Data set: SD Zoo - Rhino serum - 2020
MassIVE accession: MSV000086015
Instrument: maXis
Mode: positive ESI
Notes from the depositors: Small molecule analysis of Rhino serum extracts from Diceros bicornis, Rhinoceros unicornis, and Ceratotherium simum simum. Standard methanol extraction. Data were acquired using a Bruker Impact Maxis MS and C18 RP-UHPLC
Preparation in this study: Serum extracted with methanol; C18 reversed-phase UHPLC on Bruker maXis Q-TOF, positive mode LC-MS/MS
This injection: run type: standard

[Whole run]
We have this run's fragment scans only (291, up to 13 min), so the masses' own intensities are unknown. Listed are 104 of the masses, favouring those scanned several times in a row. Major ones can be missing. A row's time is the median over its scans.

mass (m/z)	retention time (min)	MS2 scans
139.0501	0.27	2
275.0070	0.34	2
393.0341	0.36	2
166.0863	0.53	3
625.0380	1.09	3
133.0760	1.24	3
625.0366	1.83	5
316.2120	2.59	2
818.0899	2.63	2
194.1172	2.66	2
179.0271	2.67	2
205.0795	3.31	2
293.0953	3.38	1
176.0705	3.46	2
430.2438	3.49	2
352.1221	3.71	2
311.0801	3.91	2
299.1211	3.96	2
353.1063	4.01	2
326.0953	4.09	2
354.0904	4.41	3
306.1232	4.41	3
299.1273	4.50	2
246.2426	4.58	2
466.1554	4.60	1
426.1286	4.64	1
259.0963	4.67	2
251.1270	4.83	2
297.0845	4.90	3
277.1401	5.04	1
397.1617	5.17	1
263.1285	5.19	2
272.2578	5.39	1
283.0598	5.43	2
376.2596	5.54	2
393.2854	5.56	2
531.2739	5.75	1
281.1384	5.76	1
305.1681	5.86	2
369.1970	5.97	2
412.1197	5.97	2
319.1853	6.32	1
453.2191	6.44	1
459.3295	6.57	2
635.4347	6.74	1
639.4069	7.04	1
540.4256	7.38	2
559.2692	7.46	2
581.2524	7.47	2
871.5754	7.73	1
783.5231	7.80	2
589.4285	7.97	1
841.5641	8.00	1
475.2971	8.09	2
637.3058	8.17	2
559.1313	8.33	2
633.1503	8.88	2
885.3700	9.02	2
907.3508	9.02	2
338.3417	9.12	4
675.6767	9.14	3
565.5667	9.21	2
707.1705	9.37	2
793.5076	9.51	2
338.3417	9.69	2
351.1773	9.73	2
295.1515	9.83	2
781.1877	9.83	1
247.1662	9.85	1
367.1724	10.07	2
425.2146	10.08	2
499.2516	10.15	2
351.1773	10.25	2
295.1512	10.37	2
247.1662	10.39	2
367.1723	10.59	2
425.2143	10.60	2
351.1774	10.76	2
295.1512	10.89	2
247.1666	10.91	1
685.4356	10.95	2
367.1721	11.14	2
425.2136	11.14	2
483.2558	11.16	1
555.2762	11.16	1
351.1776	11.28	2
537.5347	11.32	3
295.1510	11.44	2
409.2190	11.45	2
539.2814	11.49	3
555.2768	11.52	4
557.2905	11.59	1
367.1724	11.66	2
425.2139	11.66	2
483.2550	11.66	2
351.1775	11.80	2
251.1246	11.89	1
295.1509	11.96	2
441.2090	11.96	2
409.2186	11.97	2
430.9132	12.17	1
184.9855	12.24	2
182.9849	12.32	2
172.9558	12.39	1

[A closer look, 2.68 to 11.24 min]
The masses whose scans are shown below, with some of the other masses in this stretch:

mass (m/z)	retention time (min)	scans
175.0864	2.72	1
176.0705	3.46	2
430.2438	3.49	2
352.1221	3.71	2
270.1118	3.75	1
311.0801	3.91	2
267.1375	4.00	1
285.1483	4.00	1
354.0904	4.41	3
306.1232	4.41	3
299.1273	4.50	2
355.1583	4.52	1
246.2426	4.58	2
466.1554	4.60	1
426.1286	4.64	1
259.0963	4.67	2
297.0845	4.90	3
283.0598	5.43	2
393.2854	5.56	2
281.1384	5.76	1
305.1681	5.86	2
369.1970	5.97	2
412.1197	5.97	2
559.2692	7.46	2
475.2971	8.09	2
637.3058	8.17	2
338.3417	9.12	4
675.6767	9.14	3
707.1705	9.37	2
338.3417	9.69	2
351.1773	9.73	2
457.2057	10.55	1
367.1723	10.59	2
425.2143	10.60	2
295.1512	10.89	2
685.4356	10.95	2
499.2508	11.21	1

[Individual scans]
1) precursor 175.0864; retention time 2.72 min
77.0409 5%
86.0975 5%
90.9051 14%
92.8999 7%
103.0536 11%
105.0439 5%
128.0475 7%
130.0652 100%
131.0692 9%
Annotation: Best ion formula, uncertain: C10H11N2O+. This spectrum alone may not be enough to confirm it.
Fragment ions: 130.0652 = C9H8N+ loss of CH3NO; 105.0439 = C6H5N2+ loss of C4H6O; 103.0536 = C8H7+ loss of C2H4N2O
Possible structures for C10H10N2O [M+H]+ (probability): indole-3-acetamide, NC(=O)Cc1c[nH]c2ccccc12, p=23%; N-(1H-indol-3-ylmethyl)formamide, O=CNCc1c[nH]c2ccccc12, p=5%; not listed, p=72%

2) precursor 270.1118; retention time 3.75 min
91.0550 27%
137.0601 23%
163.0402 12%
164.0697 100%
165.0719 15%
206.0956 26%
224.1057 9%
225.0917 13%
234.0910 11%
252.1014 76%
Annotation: Mass differences fit H2O to 252.1014, 2 H2O to 234.0910, CH3NO to 225.0917, CH2O2 + H2O to 206.0956. Low-mass fragments fit 137.0601 C8H9O2+.

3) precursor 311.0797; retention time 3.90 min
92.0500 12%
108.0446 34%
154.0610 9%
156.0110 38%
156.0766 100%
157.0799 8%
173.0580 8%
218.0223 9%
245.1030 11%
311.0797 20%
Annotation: Likely Sulfadimethoxine, COc1cc(NS(=O)(=O)c2ccc(N)cc2)nc(OC)n1 (C12H14N4O4S, [M+H]+). Likely class: Benzene and substituted derivatives.
Fragment ions: 311.0797 = precursor; 245.1030 = C12H13N4O2+ loss of H2O2S; 218.0223 = C6H8N3O4S+ loss of C6H7N; 156.0766 = C6H10N3O2+ loss of C6H5NO2S; 156.0110 = C6H6NO2S+ loss of C6H9N3O2; 154.0610 = C6H8N3O2+ loss of C6H7NO2S; 108.0446 = C6H6NO+; 92.0500 = C6H6N+
Possible structures for C12H14N4O4S [M+H]+ (probability): Sulfadimethoxine, COc1cc(NS(=O)(=O)c2ccc(N)cc2)nc(OC)n1, p=79%; sulphamoprine, COc1cc(OC)nc(NS(=O)(=O)c2ccc(N)cc2)n1, p=9%; Sulfadoxine, COc1ncnc(NS(=O)(=O)c2ccc(N)cc2)c1OC, p=5%; not listed, p=7%

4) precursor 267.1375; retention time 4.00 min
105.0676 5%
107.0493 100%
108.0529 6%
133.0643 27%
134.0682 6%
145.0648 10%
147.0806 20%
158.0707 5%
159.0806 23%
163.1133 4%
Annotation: Likely formula C18H18O2 ([M+H]+, ion C18H19O2+).
Fragment ions: 159.0806 = C11H11O+ loss of C7H8O; 147.0806 = C10H11O+ loss of C8H8O; 145.0648 = C10H9O+ loss of C8H10O; 133.0643 = C9H9O+ loss of C9H10O; 107.0493 = C7H7O+ loss of C11H12O
Possible structures for C18H18O2 [M+H]+ (probability): 4b,5,6,10b,11,12-hexahydrochrysene-2,8-diol, Oc1ccc2c(c1)CCC1c3ccc(O)cc3CCC21, p=8%; Oc1ccc2c(c1)CCC1(C2)Cc2ccc(O)cc2C1, p=5%; Oc1ccc2c(c1)CC1(CC2)Cc2ccc(O)cc2C1, p=4%; not listed, p=83%

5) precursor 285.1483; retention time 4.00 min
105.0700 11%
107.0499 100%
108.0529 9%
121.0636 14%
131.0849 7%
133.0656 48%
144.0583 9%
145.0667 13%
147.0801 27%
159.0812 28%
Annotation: Tentatively Enterodiol, OCC(Cc1cccc(O)c1)C(CO)Cc1cccc(O)c1 (C18H22O4, [M+H-H2O]+).
Fragment ions: 159.0812 = C11H11O+ loss of C7H10O2; 147.0801 = C10H11O+ loss of C8H10O2; 133.0656 = C9H9O+ loss of C9H12O2; 131.0849 = C10H11+ loss of C8H10O3; 107.0499 = C7H7O+ loss of C11H14O2; 105.0700 = C8H9+ loss of C10H12O3
Possible structures (probability): Enterodiol, OCC(Cc1cccc(O)c1)C(CO)Cc1cccc(O)c1 as [M+H-H2O]+, p=65%; Oc1cccc(CC2COCC2Cc2cccc(O)c2)c1 as [M+H]+, p=21%; not listed, p=14%

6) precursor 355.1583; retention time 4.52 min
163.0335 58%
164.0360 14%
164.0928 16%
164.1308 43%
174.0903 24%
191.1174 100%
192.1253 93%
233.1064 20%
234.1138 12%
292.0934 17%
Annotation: Low-mass fragments fit 164.0928 C7H10N5+.

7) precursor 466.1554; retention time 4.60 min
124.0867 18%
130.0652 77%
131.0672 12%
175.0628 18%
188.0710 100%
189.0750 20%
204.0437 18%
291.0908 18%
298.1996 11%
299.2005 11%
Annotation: Low-mass fragments fit 130.0652 C9H8N+, 124.0867 C6H10N3+.

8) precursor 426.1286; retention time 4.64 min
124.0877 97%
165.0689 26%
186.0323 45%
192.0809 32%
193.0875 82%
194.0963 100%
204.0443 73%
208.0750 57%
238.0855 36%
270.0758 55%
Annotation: Unknown.

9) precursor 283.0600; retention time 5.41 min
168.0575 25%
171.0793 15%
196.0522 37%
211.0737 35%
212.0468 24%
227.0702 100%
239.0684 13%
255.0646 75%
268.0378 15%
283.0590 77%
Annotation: [M+H]+ of C16H10O5; a weak lead is 9-O-Methylcoumestrol, COc1ccc2c(c1)oc1c3ccc(O)cc3oc(=O)c21 or something close to it. Likely class: Isoflavonoids.
Fragment ions: 283.0590 = precursor; 268.0378 = C15H8O5+•; 255.0646 = C15H11O4+ loss of CO; 227.0702 = C14H11O3+ loss of C2O2; 212.0468 = C13H8O3+•; 196.0522 = C13H8O2+•; 168.0575 = C12H8O+•
Possible structures for C16H10O5 [M+H]+ (probability): 9-O-Methylcoumestrol, COc1ccc2c(c1)oc1c3ccc(O)cc3oc(=O)c21, p=27%; 3-O-Methylcoumestrol, COc1ccc2c(c1)oc(=O)c1c3ccc(O)cc3oc21, p=13%; 8-hydroxy-3-methoxy-[1]benzofuro[3,2-c]chromen-6-one, COc1ccc2c(c1)oc(=O)c1c3cc(O)ccc3oc21, p=9%; not listed, p=51%

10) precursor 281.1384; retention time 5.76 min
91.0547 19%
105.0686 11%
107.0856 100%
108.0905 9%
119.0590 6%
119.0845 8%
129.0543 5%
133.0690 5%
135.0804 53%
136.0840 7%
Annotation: Ion formula C15H21O5+; adduct and structure open. A better scan would help confirm this.
Fragment ions: 135.0804 = C9H11O+ loss of C6H10O4; 129.0543 = C6H9O3+ loss of C9H12O2; 107.0856 = C8H11+ loss of C7H10O5; 91.0547 = C7H7+ loss of C8H14O5

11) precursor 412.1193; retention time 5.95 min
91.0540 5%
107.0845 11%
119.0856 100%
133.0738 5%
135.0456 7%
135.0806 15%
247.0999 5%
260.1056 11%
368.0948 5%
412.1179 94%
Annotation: Low-mass fragments fit 135.0806 C9H11O+, 119.0856 C9H11+, 91.0540 C7H7+.

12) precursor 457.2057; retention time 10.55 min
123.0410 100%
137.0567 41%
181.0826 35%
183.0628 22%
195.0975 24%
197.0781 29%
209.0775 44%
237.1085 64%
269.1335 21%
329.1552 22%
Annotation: Best ion formula, uncertain: C20H34NaO10+. A better scan would help confirm this.

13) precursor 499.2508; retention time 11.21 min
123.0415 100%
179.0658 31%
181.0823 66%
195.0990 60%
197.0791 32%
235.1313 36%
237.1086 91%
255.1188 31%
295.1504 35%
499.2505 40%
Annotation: No annotation.

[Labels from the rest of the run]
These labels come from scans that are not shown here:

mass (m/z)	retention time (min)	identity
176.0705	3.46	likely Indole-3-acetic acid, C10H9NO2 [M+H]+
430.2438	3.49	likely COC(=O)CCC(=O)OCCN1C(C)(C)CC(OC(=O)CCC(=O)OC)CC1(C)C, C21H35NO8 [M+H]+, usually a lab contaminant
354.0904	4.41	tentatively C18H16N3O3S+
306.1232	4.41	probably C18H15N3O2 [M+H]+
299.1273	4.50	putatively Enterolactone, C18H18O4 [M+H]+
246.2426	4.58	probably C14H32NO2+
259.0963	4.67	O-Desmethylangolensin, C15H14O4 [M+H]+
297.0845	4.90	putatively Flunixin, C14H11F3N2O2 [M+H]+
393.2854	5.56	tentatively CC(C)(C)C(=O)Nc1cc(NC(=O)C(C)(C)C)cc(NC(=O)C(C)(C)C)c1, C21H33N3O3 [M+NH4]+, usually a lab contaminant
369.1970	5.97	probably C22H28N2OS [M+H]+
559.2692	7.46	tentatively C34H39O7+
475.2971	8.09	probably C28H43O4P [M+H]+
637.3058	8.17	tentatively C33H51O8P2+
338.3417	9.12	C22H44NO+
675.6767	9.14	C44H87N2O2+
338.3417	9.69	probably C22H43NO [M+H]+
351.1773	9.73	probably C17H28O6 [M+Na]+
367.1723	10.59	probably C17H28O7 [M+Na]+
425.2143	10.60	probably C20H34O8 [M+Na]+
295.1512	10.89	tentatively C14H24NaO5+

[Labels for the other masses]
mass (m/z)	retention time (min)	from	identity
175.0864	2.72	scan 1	tentatively C10H11N2O+
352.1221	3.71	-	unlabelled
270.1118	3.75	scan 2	unlabelled
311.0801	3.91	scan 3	likely Sulfadimethoxine, C12H14N4O4S [M+H]+, often an added standard
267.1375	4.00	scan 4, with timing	probably [M+H-2H2O]+ of the molecule that gives 285.1483 (tentatively Enterodiol)
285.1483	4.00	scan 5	tentatively Enterodiol, C18H22O4 [M+H-H2O]+
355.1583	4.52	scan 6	unlabelled
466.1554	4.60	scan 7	unlabelled
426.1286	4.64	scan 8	unlabelled
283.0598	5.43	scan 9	tentatively 9-O-Methylcoumestrol or an isomer, C16H10O5 [M+H]+
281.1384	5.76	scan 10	probably C15H21O5+
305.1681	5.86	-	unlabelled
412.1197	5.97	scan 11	unlabelled
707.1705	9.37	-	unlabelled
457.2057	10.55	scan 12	tentatively C20H34NaO10+
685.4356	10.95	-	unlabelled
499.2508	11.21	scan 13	unlabelled

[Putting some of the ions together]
- At 4.00 min, 2 masses probably come from one molecule, tentatively Enterodiol (C18H22O4): 285.1483 [M+H-H2O]+ and 267.1375 [M+H-2H2O]+.